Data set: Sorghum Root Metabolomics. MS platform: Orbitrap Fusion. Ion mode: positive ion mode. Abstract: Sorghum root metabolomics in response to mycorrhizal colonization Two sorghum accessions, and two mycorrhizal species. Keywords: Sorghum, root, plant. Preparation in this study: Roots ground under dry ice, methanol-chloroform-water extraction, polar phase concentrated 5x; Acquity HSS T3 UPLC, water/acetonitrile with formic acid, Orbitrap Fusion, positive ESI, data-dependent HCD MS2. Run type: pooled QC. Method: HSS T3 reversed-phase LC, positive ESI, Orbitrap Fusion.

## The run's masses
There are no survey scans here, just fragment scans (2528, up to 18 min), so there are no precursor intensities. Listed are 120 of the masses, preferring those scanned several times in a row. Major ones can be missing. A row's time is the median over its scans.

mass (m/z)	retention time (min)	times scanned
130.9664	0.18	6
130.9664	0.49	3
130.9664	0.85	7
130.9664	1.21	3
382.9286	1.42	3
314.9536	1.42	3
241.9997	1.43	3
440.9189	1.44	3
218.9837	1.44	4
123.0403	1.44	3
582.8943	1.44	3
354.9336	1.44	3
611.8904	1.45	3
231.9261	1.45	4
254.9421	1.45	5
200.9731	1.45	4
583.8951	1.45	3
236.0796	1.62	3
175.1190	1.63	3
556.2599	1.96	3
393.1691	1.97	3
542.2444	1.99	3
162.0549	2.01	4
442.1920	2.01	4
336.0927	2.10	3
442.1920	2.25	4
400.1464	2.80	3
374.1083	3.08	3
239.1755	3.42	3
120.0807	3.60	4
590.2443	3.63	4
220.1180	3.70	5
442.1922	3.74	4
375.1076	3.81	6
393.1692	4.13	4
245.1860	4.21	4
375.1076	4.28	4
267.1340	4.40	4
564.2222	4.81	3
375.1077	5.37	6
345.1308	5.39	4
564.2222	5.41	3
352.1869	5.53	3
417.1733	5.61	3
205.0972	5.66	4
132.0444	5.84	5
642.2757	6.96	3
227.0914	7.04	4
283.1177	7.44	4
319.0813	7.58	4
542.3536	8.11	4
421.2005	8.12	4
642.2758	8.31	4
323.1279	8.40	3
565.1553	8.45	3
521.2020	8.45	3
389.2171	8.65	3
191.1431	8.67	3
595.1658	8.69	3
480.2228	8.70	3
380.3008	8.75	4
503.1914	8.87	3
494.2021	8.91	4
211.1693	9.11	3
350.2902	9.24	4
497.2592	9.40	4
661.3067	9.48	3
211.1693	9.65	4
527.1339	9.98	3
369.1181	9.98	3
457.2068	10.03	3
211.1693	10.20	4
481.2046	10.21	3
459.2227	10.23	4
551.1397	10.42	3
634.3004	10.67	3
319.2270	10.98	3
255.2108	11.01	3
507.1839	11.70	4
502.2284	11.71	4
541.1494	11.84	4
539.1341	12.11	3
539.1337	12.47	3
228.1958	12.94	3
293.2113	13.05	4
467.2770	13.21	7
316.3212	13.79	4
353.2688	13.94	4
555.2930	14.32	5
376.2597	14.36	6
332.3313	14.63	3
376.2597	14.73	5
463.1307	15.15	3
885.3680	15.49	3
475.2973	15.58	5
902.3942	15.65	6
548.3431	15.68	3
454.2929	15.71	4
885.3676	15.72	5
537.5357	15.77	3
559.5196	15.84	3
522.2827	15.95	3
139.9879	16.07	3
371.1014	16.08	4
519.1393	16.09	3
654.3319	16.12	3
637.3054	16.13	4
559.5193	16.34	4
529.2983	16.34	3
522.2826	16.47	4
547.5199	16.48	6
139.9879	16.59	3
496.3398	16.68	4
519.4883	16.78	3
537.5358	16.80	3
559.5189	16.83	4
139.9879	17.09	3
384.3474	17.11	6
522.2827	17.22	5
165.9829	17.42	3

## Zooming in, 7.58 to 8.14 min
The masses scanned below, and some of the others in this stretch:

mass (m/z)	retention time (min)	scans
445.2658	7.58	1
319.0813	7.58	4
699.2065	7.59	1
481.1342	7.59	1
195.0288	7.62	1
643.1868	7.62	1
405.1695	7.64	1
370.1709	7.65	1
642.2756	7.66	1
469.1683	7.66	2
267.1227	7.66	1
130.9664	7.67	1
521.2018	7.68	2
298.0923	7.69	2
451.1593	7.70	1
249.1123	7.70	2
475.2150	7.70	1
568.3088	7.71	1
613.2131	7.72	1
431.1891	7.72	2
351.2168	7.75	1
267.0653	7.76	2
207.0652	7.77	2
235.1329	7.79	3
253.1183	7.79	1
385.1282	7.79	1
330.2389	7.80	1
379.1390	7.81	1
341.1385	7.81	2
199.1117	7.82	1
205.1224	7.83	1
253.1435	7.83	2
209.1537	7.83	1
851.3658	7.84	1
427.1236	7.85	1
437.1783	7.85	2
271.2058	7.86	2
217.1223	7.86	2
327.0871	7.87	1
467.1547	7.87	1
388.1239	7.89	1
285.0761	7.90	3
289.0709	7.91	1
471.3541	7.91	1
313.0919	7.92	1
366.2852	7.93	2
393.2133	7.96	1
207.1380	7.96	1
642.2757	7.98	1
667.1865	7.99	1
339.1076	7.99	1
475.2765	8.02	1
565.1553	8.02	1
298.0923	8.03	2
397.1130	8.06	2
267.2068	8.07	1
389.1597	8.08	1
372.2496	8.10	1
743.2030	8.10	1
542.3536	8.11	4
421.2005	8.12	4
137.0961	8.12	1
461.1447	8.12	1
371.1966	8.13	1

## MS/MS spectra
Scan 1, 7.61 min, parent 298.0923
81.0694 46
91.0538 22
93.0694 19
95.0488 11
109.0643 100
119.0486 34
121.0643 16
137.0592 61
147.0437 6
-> Composition C13H16NO7+; not identified further. Confidence 0.99. Class: Carboxylic acids and derivatives.
Annotated peaks:
81.0694: C6H9+
91.0538: C7H7+
93.0694: C7H9+
95.0488: C6H7O+
109.0643: C7H9O+ loss of C6H7NO6
119.0486: C8H7O+ loss of C5H9NO6
121.0643: C8H9O+ loss of C5H7NO6
137.0592: C8H9O2+ loss of C5H7NO5
147.0437: C9H7O2+ loss of C4H9NO5

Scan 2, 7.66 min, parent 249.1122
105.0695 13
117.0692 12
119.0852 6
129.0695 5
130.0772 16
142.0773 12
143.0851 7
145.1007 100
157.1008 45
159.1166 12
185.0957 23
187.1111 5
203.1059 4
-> C14H17O4+; most likely C14H16O4 as [M+H]+. No structure assigned. Confidence 0.72.
Annotated peaks:
105.0695: C8H9+ loss of C6H8O4
117.0692: C9H9+ loss of C5H8O4
119.0852: C9H11+ loss of C5H6O4
129.0695: C10H9+ loss of C4H8O4
130.0772: C10H10+•
142.0773: C11H10+•
143.0851: C11H11+ loss of C3H6O4
145.1007: C11H13+ loss of C3H4O4
157.1008: C12H13+ loss of C2H4O4
159.1166: C12H15+ loss of C2H2O4
185.0957: C13H13O+ loss of CH2O2 + H2O
187.1111: C13H15O+ loss of CH2O3
203.1059: C13H15O2+ loss of CH2O2

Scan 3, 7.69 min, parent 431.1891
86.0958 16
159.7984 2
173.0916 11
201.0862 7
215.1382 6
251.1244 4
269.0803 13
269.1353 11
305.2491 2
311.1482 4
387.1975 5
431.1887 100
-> Losses from the precursor: CO2 to 387.1975, C6H10O5 to 269.1353, C6H12O6 to 251.1244. By mass alone: 173.0916 C7H13N2O3+, 86.0958 C5H12N+.

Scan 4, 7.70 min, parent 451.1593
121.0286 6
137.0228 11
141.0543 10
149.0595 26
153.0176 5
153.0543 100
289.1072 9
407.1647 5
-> C22H27O10+; most likely C22H26O10 as [M+H]+. No structure assigned. Confidence 0.84. Class: Flavonoids.
Annotated peaks:
121.0286: C7H5O2+
137.0228: C7H5O3+
141.0543: C7H9O3+
149.0595: C9H9O2+
153.0176: C7H5O4+
153.0543: C8H9O3+

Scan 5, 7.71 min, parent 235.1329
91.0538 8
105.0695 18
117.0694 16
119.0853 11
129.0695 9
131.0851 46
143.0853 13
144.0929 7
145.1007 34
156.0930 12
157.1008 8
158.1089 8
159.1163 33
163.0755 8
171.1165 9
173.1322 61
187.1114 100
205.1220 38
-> C14H19O3+; most likely C14H18O3 as [M+H]+. No structure assigned. Confidence 0.75.
Annotated peaks:
91.0538: C7H7+ loss of C7H12O3
105.0695: C8H9+ loss of C6H10O3
117.0694: C9H9+ loss of C5H10O3
119.0853: C9H11+ loss of C5H8O3
129.0695: C10H9+ loss of C4H10O3
131.0851: C10H11+ loss of C4H8O3
143.0853: C11H11+ loss of C3H8O3
145.1007: C11H13+ loss of C3H6O3
156.0930: C12H12+•
157.1008: C12H13+ loss of C2H6O3
159.1163: C12H15+ loss of C2H4O3
163.0755: C10H11O2+ loss of C4H8O
171.1165: C13H15+ loss of CH2O2 + H2O
173.1322: C13H17+ loss of CH2O3
187.1114: C13H15O+ loss of CH4O2
205.1220: C13H17O2+ loss of CH2O
Chance of each structure for C14H18O3 [M+H]+:
0.09 Pterosin G, Cc1cc2c(c(C)c1CCO)C(=O)C(CO)C2
0.04 CC1=CC2CC(C)(C)C(O)C2C2=C1COC2=O
0.87 other

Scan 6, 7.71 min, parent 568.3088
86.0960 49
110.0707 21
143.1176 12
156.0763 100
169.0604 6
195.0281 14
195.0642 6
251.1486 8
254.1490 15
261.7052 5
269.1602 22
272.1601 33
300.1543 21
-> Composition C25H42N7O8+; not identified further. Confidence 0.98. Class: Polypeptides.
Annotated peaks:
86.0960: C5H12N+
110.0707: C5H8N3+
143.1176: C7H15N2O+
156.0763: C6H10N3O2+
169.0604: C7H9N2O3+
195.0281: C9H7O5+
195.0642: C10H11O4+
254.1490: C12H20N3O3+
269.1602: C12H21N4O3+
300.1543: C13H22N3O5+

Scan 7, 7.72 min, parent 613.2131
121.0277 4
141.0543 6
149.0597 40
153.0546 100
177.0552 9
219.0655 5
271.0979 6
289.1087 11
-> Composition C28H37O15+; not identified further. Confidence 1.00. Class: Flavonoids.
Annotated peaks:
121.0277: C7H5O2+
141.0543: C7H9O3+
149.0597: C9H9O2+
153.0546: C8H9O3+

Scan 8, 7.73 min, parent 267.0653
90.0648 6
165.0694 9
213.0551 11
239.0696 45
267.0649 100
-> Composition C16H11O4+; not identified further. Confidence 1.00.
Annotated peaks:
165.0694: C13H9+ loss of C3H2O4
239.0696: C15H11O3+ loss of CO
267.0649: C16H11O4+ (precursor)

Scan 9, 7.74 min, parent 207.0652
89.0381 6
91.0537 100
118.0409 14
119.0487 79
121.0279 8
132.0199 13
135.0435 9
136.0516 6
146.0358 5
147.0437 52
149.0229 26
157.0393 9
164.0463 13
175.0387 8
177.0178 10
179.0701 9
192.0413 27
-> Composition C11H11O4+; not identified further. Confidence 1.00. Class: Cinnamic acids and derivatives.
Annotated peaks:
89.0381: C7H5+ loss of C4H6O4
91.0537: C7H7+ loss of C4H4O4
118.0409: C8H6O+•
119.0487: C8H7O+ loss of C3H4O3
121.0279: C7H5O2+ loss of C4H6O2
135.0435: C8H7O2+ loss of C3H4O2
147.0437: C9H7O2+ loss of C2H4O2
149.0229: C8H5O3+ loss of C3H6O
164.0463: C9H8O3+•
175.0387: C10H7O3+ loss of CH4O
177.0178: C9H5O4+ loss of C2H6
179.0701: C10H11O3+ loss of CO
192.0413: C10H8O4+•

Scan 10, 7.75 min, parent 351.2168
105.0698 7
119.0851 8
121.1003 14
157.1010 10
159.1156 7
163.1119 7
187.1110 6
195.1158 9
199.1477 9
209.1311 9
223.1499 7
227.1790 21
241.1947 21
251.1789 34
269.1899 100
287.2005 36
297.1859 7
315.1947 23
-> C20H31O5+; most likely C20H30O5 as [M+H]+. No structure assigned. Confidence 0.96.
Annotated peaks:
105.0698: C8H9+
119.0851: C9H11+
121.1003: C9H13+
157.1010: C12H13+ loss of C8H18O5
159.1156: C12H15+ loss of C8H16O5
163.1119: C11H15O+ loss of C9H16O4
187.1110: C13H15O+ loss of C7H16O4
199.1477: C15H19+ loss of C5H12O5
227.1790: C17H23+ loss of C3H8O5
241.1947: C18H25+ loss of C2H6O5
251.1789: C19H23+
269.1899: C19H25O+
287.2005: C19H27O2+ loss of CH2O2 + H2O
315.1947: C20H27O3+ loss of 2 H2O

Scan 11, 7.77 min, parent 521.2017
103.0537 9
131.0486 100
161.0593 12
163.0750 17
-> Composition C26H33O11+; not identified further. Confidence 1.00.
Annotated peaks:
103.0537: C8H7+
131.0486: C9H7O+
161.0593: C10H9O2+
163.0750: C10H11O2+

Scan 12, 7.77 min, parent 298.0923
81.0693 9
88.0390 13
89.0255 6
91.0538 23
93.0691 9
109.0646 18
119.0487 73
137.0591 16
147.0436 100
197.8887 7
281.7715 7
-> C13H16NO7+; most likely C13H15NO7 as [M+H]+. No structure assigned. Confidence 0.85.
Annotated peaks:
81.0693: C6H9+
88.0390: C3H6NO2+
91.0538: C7H7+
93.0691: C7H9+
109.0646: C7H9O+ loss of C6H7NO6
119.0487: C8H7O+ loss of C5H9NO6
137.0591: C8H9O2+ loss of C5H7NO5
147.0436: C9H7O2+ loss of C4H9NO5
Chance of each structure:
0.18 2-(p-coumaroyl)malic acid, O=C(O)CC(OC(=O)C=Cc1ccc(O)cc1)C(=O)O as [M+NH4]+
0.03 O=C(O)CC(NC(=O)C=CC1=CCC(O)(O)C=C1)C(=O)O as [M+H]+ (in silico)
0.79 other

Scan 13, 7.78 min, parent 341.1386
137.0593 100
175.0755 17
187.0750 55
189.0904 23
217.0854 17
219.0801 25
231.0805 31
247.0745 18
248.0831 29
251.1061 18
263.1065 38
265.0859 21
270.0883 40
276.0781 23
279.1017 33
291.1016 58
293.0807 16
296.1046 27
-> [M+H-H2O]+ of C20H22O6; a weak lead is pinoresinol, COc1cc(C2OCC3C(c4ccc(O)c(OC)c4)OCC23)ccc1O or something close to it. Confidence 0.67.
Annotated peaks:
137.0593: C8H9O2+
175.0755: C11H11O2+ loss of C9H10O3
187.0750: C12H11O2+ loss of C8H10O3
189.0904: C12H13O2+ loss of C8H8O3
217.0854: C13H13O3+ loss of C7H8O2
219.0801: C16H11O+ loss of C4H10O4
231.0805: C17H11O+
247.0745: C17H11O2+
248.0831: C17H12O2+•
251.1061: C17H15O2+ loss of C3H6O3
263.1065: C18H15O2+ loss of C2H6O3
265.0859: C17H13O3+ loss of C3H8O2
270.0883: C16H14O4+•
276.0781: C18H12O3+•
293.0807: C18H13O4+
Chance of each structure for C20H22O6 [M+H-H2O]+:
0.35 pinoresinol, COc1cc(C2OCC3C(c4ccc(O)c(OC)c4)OCC23)ccc1O
0.08 COc1cc(C2c3cc(O)c(OC)cc3CC3C(O)OCC23)ccc1O
0.07 COc1cc(C2c3cc(O)c(OC)cc3C(O)C3COCC23)ccc1O
0.50 other

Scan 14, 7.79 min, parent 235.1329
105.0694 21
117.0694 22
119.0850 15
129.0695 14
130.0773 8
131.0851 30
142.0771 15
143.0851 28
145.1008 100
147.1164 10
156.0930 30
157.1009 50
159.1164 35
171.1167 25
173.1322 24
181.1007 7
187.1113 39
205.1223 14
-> Level 3: related to the [M+H-H2O]+ ion of 10,12-dihydroxy-9-methyl-4,13-dimethylene-6-oxatricyclo[7.4.0.0<3,7>]tridecan- 5-one, C=C1C(=O)OC2CC3(C)C(O)CC(O)C(=C)C3CC12, with -C (-12.0000 Da). That gives C14H19O3+. The link is tentative.
Annotated peaks:
105.0694: C8H9+ loss of C6H10O3
117.0694: C9H9+ loss of C5H10O3
119.0850: C9H11+ loss of C5H8O3
129.0695: C10H9+ loss of C4H10O3
131.0851: C10H11+ loss of C4H8O3
142.0771: C11H10+•
143.0851: C11H11+ loss of C3H8O3
145.1008: C11H13+ loss of C3H6O3
147.1164: C11H15+ loss of C3H4O3
156.0930: C12H12+•
157.1009: C12H13+ loss of C2H6O3
159.1164: C12H15+ loss of C2H4O3
171.1167: C13H15+ loss of CH2O2 + H2O
173.1322: C13H17+ loss of CH2O3
187.1113: C13H15O+ loss of CH4O2
205.1223: C13H17O2+ loss of CH2O

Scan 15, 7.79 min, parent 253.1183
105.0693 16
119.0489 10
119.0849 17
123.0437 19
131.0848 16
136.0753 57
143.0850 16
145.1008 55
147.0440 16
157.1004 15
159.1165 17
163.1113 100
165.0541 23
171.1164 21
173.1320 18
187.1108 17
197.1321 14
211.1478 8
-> C12H17N2O4+; most likely C12H16N2O4 as [M+H]+. No structure assigned. Confidence 0.97.
Annotated peaks:
105.0693: C8H9+ loss of C4H8N2O4
119.0489: C8H7O+ loss of C4H10N2O3
119.0849: C9H11+ loss of C3H6N2O4
123.0437: C7H7O2+ loss of C5H10N2O2
131.0848: C10H11+ loss of C2H6N2O4
136.0753: C8H10NO+ loss of C4H7NO3
143.0850: C11H11+ loss of CH6N2O4
145.1008: C11H13+ loss of CH4N2O4
147.0440: C9H7O2+ loss of C3H10N2O2
163.1113: C11H15O+ loss of CH2N2O3
165.0541: C9H9O3+ loss of C3H8N2O
Chance of each structure for C12H16N2O4 [M+H]+:
0.15 CC(N)C(=O)NC(Cc1ccc(O)cc1)C(=O)O
0.85 other

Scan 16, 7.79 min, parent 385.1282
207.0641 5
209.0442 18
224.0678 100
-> Tentative composition C21H21O7+. Confidence 0.62.
Annotated peaks:
207.0641: C11H11O4+ loss of C10H10O3
209.0442: C10H9O5+ loss of C11H12O2
224.0678: C11H12O5+•

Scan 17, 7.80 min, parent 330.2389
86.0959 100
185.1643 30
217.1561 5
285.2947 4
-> [M+H]+ of C16H31N3O4; a weak lead is Leu-Val-Val, CC(C)CC(N)C(=O)NC(C(=O)NC(C(=O)O)C(C)C)C(C)C or something close to it. Confidence 0.56.
Annotated peaks:
86.0959: C5H12N+
185.1643: C10H21N2O+ loss of C6H11NO3

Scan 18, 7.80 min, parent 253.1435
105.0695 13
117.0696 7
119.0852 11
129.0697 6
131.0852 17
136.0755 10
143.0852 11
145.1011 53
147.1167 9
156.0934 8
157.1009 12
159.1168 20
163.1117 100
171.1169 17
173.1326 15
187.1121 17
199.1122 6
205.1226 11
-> C14H21O4+; most likely C14H20O4 as [M+H]+. No structure assigned. Confidence 0.77.
Annotated peaks:
105.0695: C8H9+ loss of C6H12O4
117.0696: C9H9+ loss of C5H12O4
119.0852: C9H11+ loss of C5H10O4
129.0697: C10H9+
131.0852: C10H11+ loss of C4H10O4
143.0852: C11H11+
145.1011: C11H13+ loss of C3H8O4
147.1167: C11H15+ loss of C3H6O4
157.1009: C12H13+
159.1168: C12H15+ loss of C2H6O4
163.1117: C11H15O+ loss of C3H6O3
171.1169: C13H15+
173.1326: C13H17+ loss of CH4O4
187.1121: C13H15O+

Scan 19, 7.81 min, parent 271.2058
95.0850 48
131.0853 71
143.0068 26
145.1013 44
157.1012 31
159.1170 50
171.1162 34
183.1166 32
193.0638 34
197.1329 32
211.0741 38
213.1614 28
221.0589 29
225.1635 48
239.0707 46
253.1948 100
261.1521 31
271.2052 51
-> Composition C19H27O+; not identified further. Confidence 0.99.
Annotated peaks:
95.0850: C7H11+ loss of C12H16O
131.0853: C10H11+ loss of C9H16O
145.1013: C11H13+ loss of C8H14O
157.1012: C12H13+ loss of C7H14O
159.1170: C12H15+ loss of C7H12O
171.1162: C13H15+ loss of C6H12O
183.1166: C14H15+ loss of C5H12O
225.1635: C17H21+ loss of C2H6O
253.1948: C19H25+ loss of H2O
271.2052: C19H27O+ (precursor)
Chance of each structure for C19H26O [M+H]+:
0.11 CC1=CC2=CCC3C(CCC4(C)C(=O)CCC34)C2CC1
0.08 CC12CCC3C(=CC=C4CCCCC43C)C1CCC2=O
0.07 CC12CCC3C(C=CC45CC4CCC35C)C1CCC2=O
0.06 Androsta-3,5-dien-17-one, CC12CCC3C(CC=C4C=CCCC43C)C1CCC2=O
0.06 C=C1CCC2C(=CCC3C2CCC2(C)C(=O)CCC32)C1
0.62 other

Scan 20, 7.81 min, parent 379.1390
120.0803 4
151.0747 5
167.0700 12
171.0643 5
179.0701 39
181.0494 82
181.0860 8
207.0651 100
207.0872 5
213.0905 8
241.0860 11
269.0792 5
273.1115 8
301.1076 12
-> C19H23O8+; most likely C19H22O8 as [M+H]+. No structure assigned. Confidence 0.94.
Annotated peaks:
151.0747: C9H11O2+
167.0700: C9H11O3+
171.0643: C8H11O4+
179.0701: C10H11O3+
181.0494: C9H9O4+ loss of C10H14O4
181.0860: C10H13O3+ loss of C9H10O5
207.0651: C11H11O4+ loss of C8H12O4
213.0905: C14H13O2+ loss of C5H10O6
241.0860: C15H13O3+ loss of C4H10O5
269.0792: C16H13O4+
273.1115: C16H17O4+ loss of C3H6O4
Chance of each structure for C19H22O8 [M+H]+:
0.18 COc1cc(C(=O)C(CO)c2cc(OC)c(O)c(OC)c2)cc(OC)c1O
0.07 COc1cc(C(=O)C(CO)Oc2c(OC)cccc2OC)cc(OC)c1O
0.75 other

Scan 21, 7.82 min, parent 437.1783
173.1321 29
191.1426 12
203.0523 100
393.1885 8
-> C20H30NaO9+; most likely C20H30O9 as [M+Na]+. No structure assigned. Confidence 0.85.
Annotated peaks:
173.1321: C13H17+
191.1426: C13H19O+
203.0523: C6H12NaO6+

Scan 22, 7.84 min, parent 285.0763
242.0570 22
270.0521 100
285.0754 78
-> Composition C16H13O5+; not identified further. Confidence 0.92.
Annotated peaks:
242.0570: C14H10O4+•
270.0521: C15H10O5+•
285.0754: C16H13O5+ (precursor)

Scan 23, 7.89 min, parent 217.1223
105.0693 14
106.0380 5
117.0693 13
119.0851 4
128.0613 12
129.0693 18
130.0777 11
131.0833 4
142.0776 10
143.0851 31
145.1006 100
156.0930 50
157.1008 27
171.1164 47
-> Appears at about the same time as scan 18, and the two masses fit one molecule, C14H20O4, as [M+H]+ there and [M+H-2H2O]+ here. That would make the ion C14H17O2+.
Annotated peaks:
105.0693: C8H9+ loss of C6H8O2
117.0693: C9H9+ loss of C5H8O2
119.0851: C9H11+ loss of C5H6O2
128.0613: C10H8+•
129.0693: C10H9+ loss of C4H8O2
130.0777: C10H10+•
143.0851: C11H11+ loss of C3H6O2
145.1006: C11H13+ loss of C3H4O2
156.0930: C12H12+•
157.1008: C12H13+ loss of C2H4O2
171.1164: C13H15+ loss of CH2O2

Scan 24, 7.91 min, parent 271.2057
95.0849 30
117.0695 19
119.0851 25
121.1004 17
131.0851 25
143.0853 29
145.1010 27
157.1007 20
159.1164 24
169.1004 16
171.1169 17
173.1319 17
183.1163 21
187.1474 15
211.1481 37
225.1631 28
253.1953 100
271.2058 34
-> Composition C19H27O+; not identified further. Confidence 1.00.
Annotated peaks:
95.0849: C7H11+ loss of C12H16O
117.0695: C9H9+ loss of C10H18O
119.0851: C9H11+ loss of C10H16O
121.1004: C9H13+ loss of C10H14O
131.0851: C10H11+ loss of C9H16O
143.0853: C11H11+ loss of C8H16O
145.1010: C11H13+ loss of C8H14O
157.1007: C12H13+ loss of C7H14O
159.1164: C12H15+ loss of C7H12O
169.1004: C13H13+ loss of C6H14O
171.1169: C13H15+ loss of C6H12O
173.1319: C13H17+ loss of C6H10O
183.1163: C14H15+ loss of C5H12O
187.1474: C14H19+ loss of C5H8O
211.1481: C16H19+ loss of C3H8O
225.1631: C17H21+ loss of C2H6O
271.2058: C19H27O+ (precursor)

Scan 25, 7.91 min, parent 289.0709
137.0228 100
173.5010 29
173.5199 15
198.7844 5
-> C15H13O6+; most likely C15H12O6 as [M+H]+. No structure assigned. This scan alone may not settle the call. Confidence 0.89.
Annotated peaks:
137.0228: C7H5O3+ loss of C8H8O3

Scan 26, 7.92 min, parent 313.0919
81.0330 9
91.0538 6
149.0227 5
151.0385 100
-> C14H17O8+; most likely C14H16O8 as [M+H]+. No structure assigned. Confidence 0.79.
Annotated peaks:
81.0330: C5H5O+
91.0538: C7H7+
149.0227: C8H5O3+ loss of C6H12O5
151.0385: C8H7O3+ loss of C6H10O5

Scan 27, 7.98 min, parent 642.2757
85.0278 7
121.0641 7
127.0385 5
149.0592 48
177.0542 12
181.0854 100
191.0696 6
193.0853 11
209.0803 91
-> C30H44NO14+; most likely C30H40O14 as [M+NH4]+. No structure assigned. Confidence 0.99.
Annotated peaks:
85.0278: C4H5O2+
121.0641: C8H9O+
127.0385: C6H7O3+
149.0592: C9H9O2+
177.0542: C10H9O3+
181.0854: C10H13O3+
191.0696: C11H11O3+
193.0853: C11H13O3+
209.0803: C11H13O4+

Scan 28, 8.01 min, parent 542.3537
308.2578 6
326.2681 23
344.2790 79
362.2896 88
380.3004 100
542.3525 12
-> C25H52NO11+; most likely C25H51NO11 as [M+H]+. No structure assigned. Confidence 0.93.
Annotated peaks:
344.2790: C19H38NO4+ loss of C6H14O7
362.2896: C19H40NO5+ loss of C6H12O6
380.3004: C19H42NO6+ loss of C6H10O5
542.3525: C25H52NO11+ (precursor)

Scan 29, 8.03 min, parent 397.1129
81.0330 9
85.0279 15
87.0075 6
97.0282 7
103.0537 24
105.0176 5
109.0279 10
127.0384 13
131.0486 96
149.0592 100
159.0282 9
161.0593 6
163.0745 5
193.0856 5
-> C18H21O10+; most likely C18H20O10 as [M+H]+. No structure assigned. Confidence 0.75.
Annotated peaks:
81.0330: C5H5O+
85.0279: C4H5O2+
87.0075: C3H3O3+
97.0282: C5H5O2+
103.0537: C8H7+
105.0176: C3H5O4+
109.0279: C6H5O2+
127.0384: C6H7O3+
131.0486: C9H7O+
149.0592: C9H9O2+
159.0282: C6H7O5+
161.0593: C10H9O2+
163.0745: C10H11O2+
193.0856: C11H13O3+
Chance of each structure for C18H20O10 [M+H]+:
0.17 O=C(O)CC(=O)OCC1OC(OC(=O)C=Cc2ccccc2)C(O)C(O)C1O (in silico)
0.83 other

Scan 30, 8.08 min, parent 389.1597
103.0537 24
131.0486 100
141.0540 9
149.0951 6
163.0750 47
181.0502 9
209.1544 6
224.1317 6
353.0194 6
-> C21H25O7+; most likely C21H24O7 as [M+H]+. No structure assigned. Confidence 0.71.
Annotated peaks:
103.0537: C8H7+
131.0486: C9H7O+
141.0540: C7H9O3+
149.0951: C10H13O+
163.0750: C10H11O2+

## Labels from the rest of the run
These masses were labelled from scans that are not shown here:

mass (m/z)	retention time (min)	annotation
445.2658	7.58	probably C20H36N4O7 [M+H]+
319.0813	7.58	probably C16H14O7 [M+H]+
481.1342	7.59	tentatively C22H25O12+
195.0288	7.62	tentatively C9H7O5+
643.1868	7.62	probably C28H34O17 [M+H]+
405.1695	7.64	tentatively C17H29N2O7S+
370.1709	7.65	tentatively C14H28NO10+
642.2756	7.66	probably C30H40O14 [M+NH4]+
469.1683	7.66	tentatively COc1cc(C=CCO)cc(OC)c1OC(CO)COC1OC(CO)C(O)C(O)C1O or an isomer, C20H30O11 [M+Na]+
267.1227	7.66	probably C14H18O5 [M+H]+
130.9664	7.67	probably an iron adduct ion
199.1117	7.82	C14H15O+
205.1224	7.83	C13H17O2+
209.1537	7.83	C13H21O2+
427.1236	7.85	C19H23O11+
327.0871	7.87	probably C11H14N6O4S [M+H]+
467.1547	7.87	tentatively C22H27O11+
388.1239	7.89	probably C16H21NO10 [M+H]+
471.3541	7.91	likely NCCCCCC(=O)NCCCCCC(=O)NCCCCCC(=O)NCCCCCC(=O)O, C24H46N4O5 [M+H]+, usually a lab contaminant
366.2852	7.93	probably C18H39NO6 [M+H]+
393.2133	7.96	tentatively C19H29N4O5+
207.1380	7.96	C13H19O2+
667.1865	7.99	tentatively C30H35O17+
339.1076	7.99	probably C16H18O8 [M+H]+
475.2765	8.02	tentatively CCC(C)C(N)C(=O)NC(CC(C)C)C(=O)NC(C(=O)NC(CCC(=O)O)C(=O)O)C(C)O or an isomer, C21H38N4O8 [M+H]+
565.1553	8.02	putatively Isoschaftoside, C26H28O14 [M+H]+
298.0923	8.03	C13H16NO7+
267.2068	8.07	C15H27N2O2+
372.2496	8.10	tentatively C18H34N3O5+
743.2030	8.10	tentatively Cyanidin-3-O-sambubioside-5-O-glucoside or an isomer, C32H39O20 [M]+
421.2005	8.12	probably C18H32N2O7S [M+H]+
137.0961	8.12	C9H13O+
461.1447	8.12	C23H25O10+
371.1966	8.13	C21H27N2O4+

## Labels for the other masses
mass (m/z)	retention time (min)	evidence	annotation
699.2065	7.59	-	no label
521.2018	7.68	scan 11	C26H33O11+
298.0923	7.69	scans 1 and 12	probably C13H15NO7 [M+H]+
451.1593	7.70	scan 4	probably C22H26O10 [M+H]+
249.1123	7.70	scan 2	probably C14H16O4 [M+H]+
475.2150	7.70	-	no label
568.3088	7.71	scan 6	C25H42N7O8+
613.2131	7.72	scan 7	C28H37O15+
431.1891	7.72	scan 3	no label
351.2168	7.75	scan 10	probably C20H30O5 [M+H]+
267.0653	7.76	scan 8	C16H11O4+
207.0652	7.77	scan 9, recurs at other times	C11H11O4+ (perhaps background, or a peak's tail)
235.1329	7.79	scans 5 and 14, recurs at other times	probably C14H18O3 [M+H]+ (perhaps background, or a peak's tail)
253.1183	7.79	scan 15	probably C12H16N2O4 [M+H]+
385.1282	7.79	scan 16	tentatively C21H21O7+
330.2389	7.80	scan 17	tentatively Leu-Val-Val or an isomer, C16H31N3O4 [M+H]+
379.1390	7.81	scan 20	probably C19H22O8 [M+H]+
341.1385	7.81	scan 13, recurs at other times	tentatively pinoresinol or an isomer, C20H22O6 [M+H-H2O]+ (perhaps background, or a peak's tail)
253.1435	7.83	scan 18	probably C14H20O4 [M+H]+
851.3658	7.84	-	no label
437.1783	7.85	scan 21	probably C20H30O9 [M+Na]+
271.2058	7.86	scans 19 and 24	C19H27O+
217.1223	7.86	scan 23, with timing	probably [M+H-2H2O]+ of the molecule that gives 253.1435 (C14H20O4)
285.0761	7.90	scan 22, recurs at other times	C16H13O5+ (perhaps background, or a peak's tail)
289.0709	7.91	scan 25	probably C15H12O6 [M+H]+
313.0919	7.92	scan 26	probably C14H16O8 [M+H]+
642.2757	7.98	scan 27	probably C30H40O14 [M+NH4]+
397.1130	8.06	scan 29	probably C18H20O10 [M+H]+
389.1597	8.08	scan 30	probably C21H24O7 [M+H]+
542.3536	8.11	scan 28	probably C25H51NO11 [M+H]+

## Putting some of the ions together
- At 7.83 min, 2 masses probably come from one molecule, C14H20O4: 253.1435 [M+H]+ and 217.1223 [M+H-2H2O]+.